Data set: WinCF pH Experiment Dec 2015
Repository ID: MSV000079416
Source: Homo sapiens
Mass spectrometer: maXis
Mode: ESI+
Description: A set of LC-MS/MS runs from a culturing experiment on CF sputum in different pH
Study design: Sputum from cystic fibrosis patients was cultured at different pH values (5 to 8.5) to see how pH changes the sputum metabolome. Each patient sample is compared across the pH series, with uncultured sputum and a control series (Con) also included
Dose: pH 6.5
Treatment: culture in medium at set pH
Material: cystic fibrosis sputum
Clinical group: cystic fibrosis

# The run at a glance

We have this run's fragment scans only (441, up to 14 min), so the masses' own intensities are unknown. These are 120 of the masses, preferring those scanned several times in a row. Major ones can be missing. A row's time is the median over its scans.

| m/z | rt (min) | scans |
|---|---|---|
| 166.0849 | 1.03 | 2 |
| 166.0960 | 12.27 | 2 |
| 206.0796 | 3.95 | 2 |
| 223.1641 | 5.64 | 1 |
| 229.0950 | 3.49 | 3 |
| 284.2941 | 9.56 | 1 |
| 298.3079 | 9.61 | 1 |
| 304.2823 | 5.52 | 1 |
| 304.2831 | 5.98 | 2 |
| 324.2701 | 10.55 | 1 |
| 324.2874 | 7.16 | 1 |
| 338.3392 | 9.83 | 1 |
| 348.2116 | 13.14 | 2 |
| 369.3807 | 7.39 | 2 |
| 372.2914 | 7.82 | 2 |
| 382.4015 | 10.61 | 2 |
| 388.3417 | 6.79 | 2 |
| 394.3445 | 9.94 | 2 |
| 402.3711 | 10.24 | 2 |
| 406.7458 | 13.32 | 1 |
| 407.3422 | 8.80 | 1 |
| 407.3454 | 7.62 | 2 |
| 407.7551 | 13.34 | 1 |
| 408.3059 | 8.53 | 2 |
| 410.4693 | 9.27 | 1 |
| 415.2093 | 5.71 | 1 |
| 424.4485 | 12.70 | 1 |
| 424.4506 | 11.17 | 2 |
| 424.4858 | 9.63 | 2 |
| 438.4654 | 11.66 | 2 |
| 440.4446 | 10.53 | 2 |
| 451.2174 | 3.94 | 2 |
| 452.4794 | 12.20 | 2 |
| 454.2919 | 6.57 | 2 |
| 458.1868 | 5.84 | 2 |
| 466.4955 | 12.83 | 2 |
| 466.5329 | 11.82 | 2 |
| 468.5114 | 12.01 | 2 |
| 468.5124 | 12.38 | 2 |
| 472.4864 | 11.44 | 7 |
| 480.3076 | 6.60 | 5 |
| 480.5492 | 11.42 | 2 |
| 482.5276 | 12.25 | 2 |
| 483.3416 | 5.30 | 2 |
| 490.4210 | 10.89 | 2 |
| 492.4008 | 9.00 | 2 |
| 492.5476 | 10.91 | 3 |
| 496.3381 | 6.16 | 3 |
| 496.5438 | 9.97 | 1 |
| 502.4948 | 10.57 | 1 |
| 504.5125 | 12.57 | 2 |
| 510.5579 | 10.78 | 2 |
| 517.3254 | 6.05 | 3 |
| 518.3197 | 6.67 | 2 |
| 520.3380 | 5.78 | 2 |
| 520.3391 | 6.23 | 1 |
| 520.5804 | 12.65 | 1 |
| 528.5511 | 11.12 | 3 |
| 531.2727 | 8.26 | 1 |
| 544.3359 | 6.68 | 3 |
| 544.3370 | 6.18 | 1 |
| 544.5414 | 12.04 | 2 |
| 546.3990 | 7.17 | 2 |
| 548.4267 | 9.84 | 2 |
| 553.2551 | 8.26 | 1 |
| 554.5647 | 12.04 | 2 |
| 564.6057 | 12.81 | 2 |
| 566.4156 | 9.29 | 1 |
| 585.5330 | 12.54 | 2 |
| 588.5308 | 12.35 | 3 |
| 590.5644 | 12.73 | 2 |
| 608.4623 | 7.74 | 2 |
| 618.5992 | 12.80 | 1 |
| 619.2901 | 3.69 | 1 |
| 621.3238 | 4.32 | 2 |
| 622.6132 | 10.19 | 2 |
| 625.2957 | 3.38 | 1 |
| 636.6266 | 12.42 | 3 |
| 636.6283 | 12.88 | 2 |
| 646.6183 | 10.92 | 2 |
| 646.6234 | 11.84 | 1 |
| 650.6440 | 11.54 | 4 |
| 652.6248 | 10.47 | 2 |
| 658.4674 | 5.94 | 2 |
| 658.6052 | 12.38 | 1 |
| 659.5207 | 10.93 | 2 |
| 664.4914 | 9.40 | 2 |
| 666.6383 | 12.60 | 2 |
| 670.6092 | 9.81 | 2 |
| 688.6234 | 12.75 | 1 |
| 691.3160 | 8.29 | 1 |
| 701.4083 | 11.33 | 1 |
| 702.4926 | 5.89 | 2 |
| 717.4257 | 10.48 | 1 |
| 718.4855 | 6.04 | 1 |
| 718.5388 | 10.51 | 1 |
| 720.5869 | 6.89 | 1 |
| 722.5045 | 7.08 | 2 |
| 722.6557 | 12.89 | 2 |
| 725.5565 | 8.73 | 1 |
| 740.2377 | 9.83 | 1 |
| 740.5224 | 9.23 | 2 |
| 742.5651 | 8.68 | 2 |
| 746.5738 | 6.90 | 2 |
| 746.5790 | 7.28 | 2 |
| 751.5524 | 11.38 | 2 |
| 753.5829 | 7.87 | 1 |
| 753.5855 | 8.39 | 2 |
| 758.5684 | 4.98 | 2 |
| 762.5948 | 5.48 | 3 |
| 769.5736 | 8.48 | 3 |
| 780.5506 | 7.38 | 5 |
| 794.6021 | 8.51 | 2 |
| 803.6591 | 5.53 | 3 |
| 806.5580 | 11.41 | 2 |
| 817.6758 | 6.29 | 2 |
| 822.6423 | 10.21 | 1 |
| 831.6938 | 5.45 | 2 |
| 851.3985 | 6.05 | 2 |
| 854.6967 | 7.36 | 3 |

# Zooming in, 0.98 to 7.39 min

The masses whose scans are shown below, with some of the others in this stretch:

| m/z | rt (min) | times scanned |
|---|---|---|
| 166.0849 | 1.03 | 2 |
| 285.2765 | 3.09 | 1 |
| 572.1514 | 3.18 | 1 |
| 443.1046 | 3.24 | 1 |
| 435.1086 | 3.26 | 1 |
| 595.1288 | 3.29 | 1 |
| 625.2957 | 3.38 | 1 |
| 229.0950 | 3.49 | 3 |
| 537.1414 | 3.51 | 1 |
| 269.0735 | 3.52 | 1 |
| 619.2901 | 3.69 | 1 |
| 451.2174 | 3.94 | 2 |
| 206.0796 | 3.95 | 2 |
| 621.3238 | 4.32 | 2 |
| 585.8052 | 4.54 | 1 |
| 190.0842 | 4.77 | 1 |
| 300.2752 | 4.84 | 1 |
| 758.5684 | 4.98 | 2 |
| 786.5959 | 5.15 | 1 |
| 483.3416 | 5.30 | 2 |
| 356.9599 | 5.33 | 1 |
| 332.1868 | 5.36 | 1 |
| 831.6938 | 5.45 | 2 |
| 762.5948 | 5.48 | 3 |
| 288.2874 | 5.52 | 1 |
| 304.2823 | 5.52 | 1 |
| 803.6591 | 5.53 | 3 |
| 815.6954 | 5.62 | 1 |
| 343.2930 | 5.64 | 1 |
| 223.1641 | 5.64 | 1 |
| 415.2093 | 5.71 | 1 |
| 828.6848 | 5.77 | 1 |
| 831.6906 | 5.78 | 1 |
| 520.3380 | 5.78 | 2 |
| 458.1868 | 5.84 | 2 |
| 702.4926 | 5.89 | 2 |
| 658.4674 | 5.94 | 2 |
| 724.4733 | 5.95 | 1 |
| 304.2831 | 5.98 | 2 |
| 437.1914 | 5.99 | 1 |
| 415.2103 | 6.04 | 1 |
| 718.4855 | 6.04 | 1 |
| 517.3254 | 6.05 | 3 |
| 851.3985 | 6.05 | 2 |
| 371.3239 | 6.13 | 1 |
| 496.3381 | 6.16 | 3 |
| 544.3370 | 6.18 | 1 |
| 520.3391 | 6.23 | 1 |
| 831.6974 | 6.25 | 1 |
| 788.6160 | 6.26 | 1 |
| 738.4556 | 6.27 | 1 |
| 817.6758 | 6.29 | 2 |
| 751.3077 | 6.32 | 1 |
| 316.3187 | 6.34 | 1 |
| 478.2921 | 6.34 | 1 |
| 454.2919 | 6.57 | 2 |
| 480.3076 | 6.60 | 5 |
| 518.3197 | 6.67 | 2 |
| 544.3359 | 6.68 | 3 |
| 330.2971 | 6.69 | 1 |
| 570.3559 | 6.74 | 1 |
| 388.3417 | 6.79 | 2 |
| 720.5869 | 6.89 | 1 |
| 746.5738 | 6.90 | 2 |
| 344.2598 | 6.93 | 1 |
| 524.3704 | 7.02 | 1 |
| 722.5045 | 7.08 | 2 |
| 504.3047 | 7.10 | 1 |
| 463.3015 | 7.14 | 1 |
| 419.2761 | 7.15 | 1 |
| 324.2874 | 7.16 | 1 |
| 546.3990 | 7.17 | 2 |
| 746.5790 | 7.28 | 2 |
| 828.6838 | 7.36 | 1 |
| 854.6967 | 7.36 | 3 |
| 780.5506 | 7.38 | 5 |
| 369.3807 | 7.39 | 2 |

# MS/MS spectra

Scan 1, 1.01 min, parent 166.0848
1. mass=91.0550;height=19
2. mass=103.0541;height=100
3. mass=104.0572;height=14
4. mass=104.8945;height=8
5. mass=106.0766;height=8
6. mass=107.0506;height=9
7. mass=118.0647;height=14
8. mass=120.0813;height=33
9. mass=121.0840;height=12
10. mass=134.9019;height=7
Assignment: Ion C9H12NO2+, likely [M+H]+ of C9H11NO2; structure open. This scan alone may not settle the call.
Peak assignments:
120.0813: C8H10N+ loss of CH2O2
118.0647: C8H8N+ loss of CH4O2
103.0541: C8H7+ loss of CH5NO2
91.0550: C7H7+ loss of C2H5NO2
Ranked candidates for C9H11NO2 [M+H]+:
Atrolactamide, CC(O)(C(N)=O)c1ccccc1 (0.22)
Phenylalanine, NC(Cc1ccccc1)C(=O)O (0.05)
none of these (0.73)

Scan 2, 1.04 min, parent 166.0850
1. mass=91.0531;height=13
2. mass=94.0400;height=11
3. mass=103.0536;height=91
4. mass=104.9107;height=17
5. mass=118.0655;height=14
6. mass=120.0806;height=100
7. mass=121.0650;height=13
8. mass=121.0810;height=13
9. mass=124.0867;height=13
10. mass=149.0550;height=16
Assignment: Ion C9H12NO2+, likely [M+H]+ of C9H11NO2; structure open.
Peak assignments:
121.0650: C8H9O+ loss of CH3NO
120.0806: C8H10N+ loss of CH2O2
118.0655: C8H8N+ loss of CH4O2
103.0536: C8H7+ loss of CH5NO2
94.0400: C6H6O+•
91.0531: C7H7+ loss of C2H5NO2
Ranked candidates for C9H11NO2 [M+H]+:
Atrolactamide, CC(O)(C(N)=O)c1ccccc1 (0.24)
Phenylalanine, NC(Cc1ccccc1)C(=O)O (0.05)
none of these (0.71)

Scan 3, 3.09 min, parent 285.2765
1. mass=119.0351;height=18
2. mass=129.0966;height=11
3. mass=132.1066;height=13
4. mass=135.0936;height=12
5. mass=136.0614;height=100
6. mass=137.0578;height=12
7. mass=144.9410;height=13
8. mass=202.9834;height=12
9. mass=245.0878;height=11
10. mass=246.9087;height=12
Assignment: Tentative composition C18H37O2+. Some main peaks are unassigned, so the spectrum may be mixed.

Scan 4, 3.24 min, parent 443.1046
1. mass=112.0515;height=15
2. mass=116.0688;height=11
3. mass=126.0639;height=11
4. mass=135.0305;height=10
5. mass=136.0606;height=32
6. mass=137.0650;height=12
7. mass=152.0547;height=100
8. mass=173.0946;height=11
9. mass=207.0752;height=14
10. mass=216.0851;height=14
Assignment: Unknown.

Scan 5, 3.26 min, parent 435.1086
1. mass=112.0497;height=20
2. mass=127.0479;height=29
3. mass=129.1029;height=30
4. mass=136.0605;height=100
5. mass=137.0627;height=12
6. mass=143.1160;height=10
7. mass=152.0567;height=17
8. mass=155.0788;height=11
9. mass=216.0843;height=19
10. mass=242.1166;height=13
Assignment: Low-mass fragments fit 129.1029 C6H13N2O+.

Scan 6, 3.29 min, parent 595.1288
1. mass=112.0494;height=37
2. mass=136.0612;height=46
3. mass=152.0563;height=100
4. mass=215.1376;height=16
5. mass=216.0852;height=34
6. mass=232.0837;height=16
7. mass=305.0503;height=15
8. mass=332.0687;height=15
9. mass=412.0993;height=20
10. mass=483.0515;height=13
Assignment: Tentative composition C20H25N10O8P2+.
Peak assignments:
152.0563: C5H6N5O+
136.0612: C5H6N5+
112.0494: C4H6N3O+

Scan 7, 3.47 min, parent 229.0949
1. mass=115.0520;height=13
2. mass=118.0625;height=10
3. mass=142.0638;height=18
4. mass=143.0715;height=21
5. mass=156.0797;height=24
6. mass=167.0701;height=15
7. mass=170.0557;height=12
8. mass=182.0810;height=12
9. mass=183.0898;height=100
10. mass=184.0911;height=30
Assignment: Ion C13H13N2O2+, likely [M+H]+ of C13H12N2O2; structure open. This scan alone may not settle the call.
Peak assignments:
183.0898: C12H11N2+ loss of CH2O2
156.0797: C11H10N+ loss of C2H3NO2
143.0715: C10H9N+•
142.0638: C10H8N+ loss of C3H5NO2
Ranked candidates for C13H12N2O2 [M+H]+:
1,4,5,10-tetrahydrophenazine-1-carboxylic acid, O=C(O)C1C=CCC2=C1Nc1ccccc1N2 (0.07)
CC1=NC(C(=O)O)Cc2c1[nH]c1ccccc21 (0.04)
1,4,10,10a-tetrahydrophenazine-1-carboxylic acid, O=C(O)C1C=CCC2=Nc3ccccc3NC21 (0.03)
none of these (0.86)

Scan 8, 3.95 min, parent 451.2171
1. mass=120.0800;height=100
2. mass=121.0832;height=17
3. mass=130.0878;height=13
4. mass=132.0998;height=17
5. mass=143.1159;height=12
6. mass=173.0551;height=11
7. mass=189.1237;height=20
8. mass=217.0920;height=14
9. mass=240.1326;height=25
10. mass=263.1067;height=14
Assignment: Tentative composition C21H31N4O7+.
Peak assignments:
263.1067: C18H15O2+
240.1326: C11H18N3O3+
217.0920: C7H13N4O4+
189.1237: C8H17N2O3+
173.0551: C6H9N2O4+
120.0800: C8H10N+

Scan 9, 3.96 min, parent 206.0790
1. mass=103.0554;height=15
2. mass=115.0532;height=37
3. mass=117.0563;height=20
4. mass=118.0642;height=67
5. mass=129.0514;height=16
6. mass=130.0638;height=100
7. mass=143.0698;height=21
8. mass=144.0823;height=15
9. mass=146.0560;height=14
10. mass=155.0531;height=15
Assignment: Likely Indolelactic acid, O=C(O)C(O)Cc1c[nH]c2ccccc12 (C11H11NO3, [M+H]+). Likely class: Indoles and derivatives. This scan alone may not settle the call.
Peak assignments:
130.0638: C9H8N+ indolylmethyl (quinolinium)
118.0642: C8H8N+ (piece *c1c[nH]c2ccccc12)
117.0563: C8H7N+•
115.0532: C9H7+ loss of C2H5NO3
Ranked candidates for C11H11NO3 [M+H]+:
Indolelactic acid, O=C(O)C(O)Cc1c[nH]c2ccccc12 (0.84)
none of these (0.16)

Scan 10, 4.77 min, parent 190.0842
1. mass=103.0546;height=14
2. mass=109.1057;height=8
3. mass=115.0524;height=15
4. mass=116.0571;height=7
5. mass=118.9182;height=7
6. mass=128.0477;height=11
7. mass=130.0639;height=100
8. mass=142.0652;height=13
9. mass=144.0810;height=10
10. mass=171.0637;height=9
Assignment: Ion C11H12NO2+, likely [M+H]+ of C11H11NO2; structure open.
Peak assignments:
144.0810: C10H10N+ loss of CH2O2
142.0652: C10H8N+ loss of CH4O2
130.0639: C9H8N+ loss of C2H4O2
103.0546: C8H7+ loss of C3H5NO2

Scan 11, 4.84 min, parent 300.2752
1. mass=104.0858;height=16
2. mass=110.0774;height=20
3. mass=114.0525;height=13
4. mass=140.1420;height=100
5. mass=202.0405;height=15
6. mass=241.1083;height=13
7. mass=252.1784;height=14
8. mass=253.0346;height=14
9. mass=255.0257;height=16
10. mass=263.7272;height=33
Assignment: Unassigned.

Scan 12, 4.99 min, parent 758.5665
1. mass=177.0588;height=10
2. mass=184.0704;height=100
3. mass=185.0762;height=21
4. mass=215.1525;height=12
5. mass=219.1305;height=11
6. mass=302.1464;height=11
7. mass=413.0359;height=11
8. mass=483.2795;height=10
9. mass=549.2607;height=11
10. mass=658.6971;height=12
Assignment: Composition C42H81NO8P+; not identified further.

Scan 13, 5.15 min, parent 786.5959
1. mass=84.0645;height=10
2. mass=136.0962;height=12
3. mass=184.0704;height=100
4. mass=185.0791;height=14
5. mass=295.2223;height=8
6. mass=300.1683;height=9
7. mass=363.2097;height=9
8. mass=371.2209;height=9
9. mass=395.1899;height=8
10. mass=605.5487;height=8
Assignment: Tentative composition C44H85NO8P+.

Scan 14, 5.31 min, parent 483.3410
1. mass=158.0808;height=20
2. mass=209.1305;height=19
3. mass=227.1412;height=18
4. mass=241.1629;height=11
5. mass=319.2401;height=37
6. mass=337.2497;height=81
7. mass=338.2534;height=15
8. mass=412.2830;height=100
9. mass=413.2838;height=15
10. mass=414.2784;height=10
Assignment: C26H43NO6, [M+NH4]+: glycocholic acid or an isomer (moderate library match). CC(CCC(=O)NCC(=O)O)C1CCC2C3C(O)CC4CC(O)CCC4(C)C3CC(O)C12C. Compound class: Lipids and lipid-like molecules / Steroids and steroid derivatives.
Peak assignments:
412.2830: C26H38NO3+
319.2401: C24H31+
227.1412: C16H19O+
209.1305: C16H17+
158.0808: C7H12NO3+

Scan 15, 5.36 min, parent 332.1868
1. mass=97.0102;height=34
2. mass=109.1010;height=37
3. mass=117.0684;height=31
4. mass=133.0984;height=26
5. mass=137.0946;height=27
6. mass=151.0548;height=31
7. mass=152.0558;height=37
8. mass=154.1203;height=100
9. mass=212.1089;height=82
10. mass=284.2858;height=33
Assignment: Low-mass fragments fit 109.1010 C8H13+.

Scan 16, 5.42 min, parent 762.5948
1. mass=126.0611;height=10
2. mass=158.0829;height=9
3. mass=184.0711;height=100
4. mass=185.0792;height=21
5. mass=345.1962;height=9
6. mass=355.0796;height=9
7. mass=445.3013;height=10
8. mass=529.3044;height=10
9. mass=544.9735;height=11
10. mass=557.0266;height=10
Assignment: PC 34:0, C42H84NO8P, [M+H]+; phosphatidylcholine by its class-specific fragments.
Peak assignments:
185.0792: C9H13O4+

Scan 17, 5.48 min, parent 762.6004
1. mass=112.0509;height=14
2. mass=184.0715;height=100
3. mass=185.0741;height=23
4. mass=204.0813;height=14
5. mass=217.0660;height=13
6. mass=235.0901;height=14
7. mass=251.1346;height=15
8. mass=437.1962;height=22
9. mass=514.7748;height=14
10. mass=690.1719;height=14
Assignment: Fragments are those of a phosphatidylcholine. Mass fits PC 34:0, C42H84NO8P, as [M+H]+.
Peak assignments:
204.0813: C15H10N+

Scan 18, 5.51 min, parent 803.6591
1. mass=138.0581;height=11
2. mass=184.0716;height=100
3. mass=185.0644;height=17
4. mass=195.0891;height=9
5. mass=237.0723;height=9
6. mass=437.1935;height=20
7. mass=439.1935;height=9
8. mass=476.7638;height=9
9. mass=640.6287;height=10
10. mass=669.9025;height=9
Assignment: Tentative composition C45H92N2O7P+.
Peak assignments:
195.0891: C6H16N2O3P+

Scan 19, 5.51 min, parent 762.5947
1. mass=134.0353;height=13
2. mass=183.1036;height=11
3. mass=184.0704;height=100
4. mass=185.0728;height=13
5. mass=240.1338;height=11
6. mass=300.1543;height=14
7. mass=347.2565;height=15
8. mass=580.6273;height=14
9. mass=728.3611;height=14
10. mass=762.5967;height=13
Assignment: Tentative composition C42H85NO8P+.

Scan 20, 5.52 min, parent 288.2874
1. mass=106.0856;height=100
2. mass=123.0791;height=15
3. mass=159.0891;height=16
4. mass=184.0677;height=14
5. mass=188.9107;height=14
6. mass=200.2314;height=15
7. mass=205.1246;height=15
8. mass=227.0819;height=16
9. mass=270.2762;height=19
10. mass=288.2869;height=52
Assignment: Composition C17H38NO2+; not identified further. Some main peaks are unassigned, so the spectrum may be mixed.

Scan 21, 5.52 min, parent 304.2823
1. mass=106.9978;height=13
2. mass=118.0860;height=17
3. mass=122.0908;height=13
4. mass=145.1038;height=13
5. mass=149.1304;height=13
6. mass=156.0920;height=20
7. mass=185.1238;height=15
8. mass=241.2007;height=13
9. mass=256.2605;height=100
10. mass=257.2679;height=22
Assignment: Composition C17H38NO3+; not identified further. This scan alone may not settle the call. Some main peaks are unassigned, so the spectrum may be mixed.

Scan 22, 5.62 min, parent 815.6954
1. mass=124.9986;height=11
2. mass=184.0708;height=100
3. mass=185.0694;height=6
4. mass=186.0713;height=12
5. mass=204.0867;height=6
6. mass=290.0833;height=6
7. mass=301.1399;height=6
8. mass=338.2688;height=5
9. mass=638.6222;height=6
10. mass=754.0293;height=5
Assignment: Fragments are those of a sphingomyelin. Mass fits SM 42:1;O2, C47H95N2O6P, as [M+H]+.
Peak assignments:
638.6222: C44H80NO+
338.2688: C20H36NO3+
185.0694: C11H9N2O+

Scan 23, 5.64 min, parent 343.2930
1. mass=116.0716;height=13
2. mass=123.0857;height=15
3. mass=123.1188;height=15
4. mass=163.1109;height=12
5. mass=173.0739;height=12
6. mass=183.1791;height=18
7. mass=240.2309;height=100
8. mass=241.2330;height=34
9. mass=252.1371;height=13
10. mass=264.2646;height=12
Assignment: Tentative composition C19H39N2O3+. Some main peaks are unassigned, so the spectrum may be mixed.

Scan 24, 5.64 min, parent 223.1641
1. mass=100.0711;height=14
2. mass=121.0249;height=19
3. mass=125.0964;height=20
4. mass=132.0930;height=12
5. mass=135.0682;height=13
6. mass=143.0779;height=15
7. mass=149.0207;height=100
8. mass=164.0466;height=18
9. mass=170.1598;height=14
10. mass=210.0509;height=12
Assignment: No annotation.

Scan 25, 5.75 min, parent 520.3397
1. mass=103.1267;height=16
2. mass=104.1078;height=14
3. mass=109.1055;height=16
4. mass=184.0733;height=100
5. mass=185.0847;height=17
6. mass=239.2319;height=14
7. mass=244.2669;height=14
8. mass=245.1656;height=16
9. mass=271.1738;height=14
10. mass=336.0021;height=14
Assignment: [M+H]+ of LPC 18:2, C26H50NO7P (rule-based lipid annotation).
Peak assignments:
104.1078: C5H14NO+

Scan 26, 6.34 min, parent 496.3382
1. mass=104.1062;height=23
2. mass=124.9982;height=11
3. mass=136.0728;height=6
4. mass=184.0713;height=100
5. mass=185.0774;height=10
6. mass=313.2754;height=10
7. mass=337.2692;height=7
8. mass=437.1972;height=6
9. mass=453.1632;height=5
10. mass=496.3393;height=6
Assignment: Level 3: LPC 16:0 | C24H50NO7P | [M+H]+.
Peak assignments:
496.3393: precursor
313.2754: C22H35N+•
124.9982: C2H6O4P+
104.1062: C5H14NO+

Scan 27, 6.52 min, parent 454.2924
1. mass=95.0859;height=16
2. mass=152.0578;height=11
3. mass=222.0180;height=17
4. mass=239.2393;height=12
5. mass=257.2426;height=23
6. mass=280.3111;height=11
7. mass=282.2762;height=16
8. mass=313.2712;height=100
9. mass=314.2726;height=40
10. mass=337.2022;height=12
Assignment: Lipid: LPE 16:0 (C21H44NO7P, [M+H]+).
Peak assignments:
313.2712: C19H37O3+
282.2762: C18H36NO+
95.0859: C7H11+

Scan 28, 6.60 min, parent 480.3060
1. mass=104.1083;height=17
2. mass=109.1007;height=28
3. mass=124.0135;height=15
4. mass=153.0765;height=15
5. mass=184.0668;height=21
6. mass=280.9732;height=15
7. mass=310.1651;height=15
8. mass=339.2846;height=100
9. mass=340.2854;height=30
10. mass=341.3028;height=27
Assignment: LPE 18:1, C23H46NO7P, [M+H]+; lysophosphatidylethanolamine by its class-specific fragments.
Peak assignments:
341.3028: C21H41O3+
109.1007: C8H13+

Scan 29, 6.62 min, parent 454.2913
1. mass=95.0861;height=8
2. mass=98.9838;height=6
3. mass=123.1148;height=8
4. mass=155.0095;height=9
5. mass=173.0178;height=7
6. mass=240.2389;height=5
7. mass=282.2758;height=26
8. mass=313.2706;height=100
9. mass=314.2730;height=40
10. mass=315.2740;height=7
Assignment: lysophosphatidylethanolamine; LPE 16:0; C21H44NO7P; [M+H]+.
Peak assignments:
313.2706: C19H37O3+
155.0095: C3H8O5P+
98.9838: H4O4P+
95.0861: C7H11+

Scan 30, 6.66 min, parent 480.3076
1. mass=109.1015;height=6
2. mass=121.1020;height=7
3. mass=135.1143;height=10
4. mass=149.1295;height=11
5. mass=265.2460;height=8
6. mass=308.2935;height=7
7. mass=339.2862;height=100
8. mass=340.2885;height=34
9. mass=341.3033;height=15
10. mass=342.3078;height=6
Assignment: lysophosphatidylethanolamine; LPE 18:1; C23H46NO7P; [M+H]+.
Peak assignments:
341.3033: C21H41O3+
339.2862: C21H39O3+
308.2935: C20H38NO+
109.1015: C8H13+

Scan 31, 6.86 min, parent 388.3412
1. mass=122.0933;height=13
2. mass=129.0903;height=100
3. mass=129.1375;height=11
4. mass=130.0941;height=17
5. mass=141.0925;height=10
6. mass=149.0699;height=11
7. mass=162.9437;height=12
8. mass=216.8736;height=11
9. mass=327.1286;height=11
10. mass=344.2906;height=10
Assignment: Tentative composition C22H46NO4+. This scan alone may not settle the call.
Peak assignments:
129.0903: C7H13O2+

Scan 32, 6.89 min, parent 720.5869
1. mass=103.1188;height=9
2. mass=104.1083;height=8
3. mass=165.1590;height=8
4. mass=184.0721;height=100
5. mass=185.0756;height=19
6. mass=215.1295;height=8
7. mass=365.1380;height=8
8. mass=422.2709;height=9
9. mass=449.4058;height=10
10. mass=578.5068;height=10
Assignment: Lipid: PC O-32:0 (C40H82NO7P, [M+H]+).

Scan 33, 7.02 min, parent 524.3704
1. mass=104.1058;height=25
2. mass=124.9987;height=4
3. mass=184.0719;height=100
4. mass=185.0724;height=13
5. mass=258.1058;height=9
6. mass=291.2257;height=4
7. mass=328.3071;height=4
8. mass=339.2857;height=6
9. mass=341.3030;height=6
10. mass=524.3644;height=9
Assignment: lysophosphatidylcholine; LPC 18:0; C26H54NO7P; [M+H]+.
Peak assignments:
524.3644: precursor
341.3030: C21H41O3+
339.2857: C21H39O3+
124.9987: C2H6O4P+
104.1058: C5H14NO+

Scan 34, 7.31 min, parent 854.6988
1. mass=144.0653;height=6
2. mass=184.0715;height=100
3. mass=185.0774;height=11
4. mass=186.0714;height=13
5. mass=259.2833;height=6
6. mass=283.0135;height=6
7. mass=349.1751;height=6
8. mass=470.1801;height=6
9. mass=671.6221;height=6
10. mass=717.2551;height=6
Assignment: ether phosphatidylcholine; PC O-42:3; C50H96NO7P; [M+H]+.
Peak assignments:
349.1751: C16H30O6P+
144.0653: C6H10NO3+

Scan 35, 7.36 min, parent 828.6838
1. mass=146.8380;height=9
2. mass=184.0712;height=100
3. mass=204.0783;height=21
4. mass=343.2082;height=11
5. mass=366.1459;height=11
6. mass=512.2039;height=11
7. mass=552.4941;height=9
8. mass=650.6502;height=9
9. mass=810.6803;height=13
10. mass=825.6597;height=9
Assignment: [M+H]+ of PC O-40:2, C48H94NO7P (rule-based lipid annotation).
Peak assignments:
552.4941: C34H66NO4+
204.0783: C8H15NO3P+

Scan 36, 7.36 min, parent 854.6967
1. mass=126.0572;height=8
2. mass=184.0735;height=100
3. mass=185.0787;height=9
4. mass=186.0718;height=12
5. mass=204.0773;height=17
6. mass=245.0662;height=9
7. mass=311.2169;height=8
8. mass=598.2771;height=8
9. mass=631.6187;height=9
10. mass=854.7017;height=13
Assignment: Lipid: PC O-42:3 (C50H96NO7P, [M+H]+).
Peak assignments:
854.7017: precursor
204.0773: C8H15NO3P+

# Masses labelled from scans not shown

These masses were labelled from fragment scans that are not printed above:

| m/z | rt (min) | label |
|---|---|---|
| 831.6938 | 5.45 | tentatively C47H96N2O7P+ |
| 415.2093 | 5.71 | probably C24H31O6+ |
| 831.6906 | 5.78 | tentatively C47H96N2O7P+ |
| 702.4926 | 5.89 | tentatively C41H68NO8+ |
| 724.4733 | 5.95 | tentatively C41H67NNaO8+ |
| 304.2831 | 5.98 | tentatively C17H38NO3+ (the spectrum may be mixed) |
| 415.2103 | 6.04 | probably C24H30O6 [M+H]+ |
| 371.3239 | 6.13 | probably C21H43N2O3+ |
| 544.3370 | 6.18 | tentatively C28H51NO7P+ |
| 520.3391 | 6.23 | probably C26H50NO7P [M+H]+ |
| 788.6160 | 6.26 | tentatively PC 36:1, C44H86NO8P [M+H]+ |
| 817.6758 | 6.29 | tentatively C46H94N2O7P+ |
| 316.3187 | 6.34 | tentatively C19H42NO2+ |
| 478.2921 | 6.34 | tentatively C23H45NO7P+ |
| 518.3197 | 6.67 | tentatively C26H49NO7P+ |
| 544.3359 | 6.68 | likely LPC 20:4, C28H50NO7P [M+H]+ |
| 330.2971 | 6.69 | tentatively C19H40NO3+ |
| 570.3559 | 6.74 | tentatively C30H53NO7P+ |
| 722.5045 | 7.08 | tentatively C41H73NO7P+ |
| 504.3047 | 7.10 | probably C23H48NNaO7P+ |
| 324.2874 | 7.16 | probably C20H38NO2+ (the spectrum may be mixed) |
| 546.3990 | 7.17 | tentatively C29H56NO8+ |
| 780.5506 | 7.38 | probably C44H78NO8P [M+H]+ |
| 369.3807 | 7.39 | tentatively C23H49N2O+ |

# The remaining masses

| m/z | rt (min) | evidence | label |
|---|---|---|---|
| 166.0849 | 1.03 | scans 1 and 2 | probably C9H11NO2 [M+H]+ |
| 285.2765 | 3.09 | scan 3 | tentatively C18H37O2+ (the spectrum may be mixed) |
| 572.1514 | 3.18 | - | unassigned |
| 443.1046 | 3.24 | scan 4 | unassigned |
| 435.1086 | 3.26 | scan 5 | unassigned |
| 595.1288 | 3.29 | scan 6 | tentatively C20H25N10O8P2+ |
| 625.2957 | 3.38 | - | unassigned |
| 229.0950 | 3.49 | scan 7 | probably C13H12N2O2 [M+H]+ |
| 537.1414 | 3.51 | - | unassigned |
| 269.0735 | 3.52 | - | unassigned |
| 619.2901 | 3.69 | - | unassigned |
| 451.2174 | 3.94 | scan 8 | tentatively C21H31N4O7+ |
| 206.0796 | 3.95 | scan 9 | likely Indolelactic acid, C11H11NO3 [M+H]+ |
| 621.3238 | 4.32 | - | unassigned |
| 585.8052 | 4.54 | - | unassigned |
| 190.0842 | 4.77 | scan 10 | probably C11H11NO2 [M+H]+ |
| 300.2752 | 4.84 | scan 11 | unassigned |
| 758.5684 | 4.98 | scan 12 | probably C42H81NO8P+ |
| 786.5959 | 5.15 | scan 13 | tentatively C44H85NO8P+ |
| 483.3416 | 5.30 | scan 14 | tentatively glycocholic acid or an isomer, C26H43NO6 [M+NH4]+ |
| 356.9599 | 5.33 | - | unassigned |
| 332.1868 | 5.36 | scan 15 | unassigned |
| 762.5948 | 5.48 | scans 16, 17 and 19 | PC 34:0, C42H84NO8P [M+H]+ |
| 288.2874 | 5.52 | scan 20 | probably C17H38NO2+ (the spectrum may be mixed) |
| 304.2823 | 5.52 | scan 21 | probably C17H38NO3+ (the spectrum may be mixed) |
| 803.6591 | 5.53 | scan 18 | tentatively C45H92N2O7P+ |
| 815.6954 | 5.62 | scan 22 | SM 42:1;O2, C47H95N2O6P [M+H]+ |
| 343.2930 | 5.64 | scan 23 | tentatively C19H39N2O3+ (the spectrum may be mixed) |
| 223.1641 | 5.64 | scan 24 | unassigned |
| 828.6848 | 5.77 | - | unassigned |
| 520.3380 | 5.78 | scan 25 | LPC 18:2, C26H50NO7P [M+H]+ |
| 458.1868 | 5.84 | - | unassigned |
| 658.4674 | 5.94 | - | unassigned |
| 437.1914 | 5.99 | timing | probably [M+Na]+ of the molecule that gives 415.2103 (C24H30O6) |
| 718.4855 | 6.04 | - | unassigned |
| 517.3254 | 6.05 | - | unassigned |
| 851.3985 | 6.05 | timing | probably [2M+Na]+ of the molecule that gives 415.2103 (C24H30O6) |
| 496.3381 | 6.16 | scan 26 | LPC 16:0, C24H50NO7P [M+H]+ |
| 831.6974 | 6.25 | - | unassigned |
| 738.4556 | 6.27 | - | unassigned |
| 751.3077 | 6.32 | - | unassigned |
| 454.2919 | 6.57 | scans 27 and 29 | LPE 16:0, C21H44NO7P [M+H]+ |
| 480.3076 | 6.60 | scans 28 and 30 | LPE 18:1, C23H46NO7P [M+H]+ |
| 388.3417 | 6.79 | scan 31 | tentatively C22H46NO4+ |
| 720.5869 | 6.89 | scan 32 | PC O-32:0, C40H82NO7P [M+H]+ |
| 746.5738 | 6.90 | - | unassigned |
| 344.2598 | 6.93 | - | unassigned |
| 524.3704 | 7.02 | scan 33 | LPC 18:0, C26H54NO7P [M+H]+ |
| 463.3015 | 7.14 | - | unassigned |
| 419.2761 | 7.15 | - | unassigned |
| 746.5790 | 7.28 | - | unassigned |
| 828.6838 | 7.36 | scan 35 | PC O-40:2, C48H94NO7P [M+H]+ |
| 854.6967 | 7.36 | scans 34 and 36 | PC O-42:3, C50H96NO7P [M+H]+ |

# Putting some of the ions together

- At 6.04 min, 3 masses probably come from one molecule, C24H30O6: 415.2103 [M+H]+, 437.1914 [M+Na]+ and 851.3985 [2M+Na]+.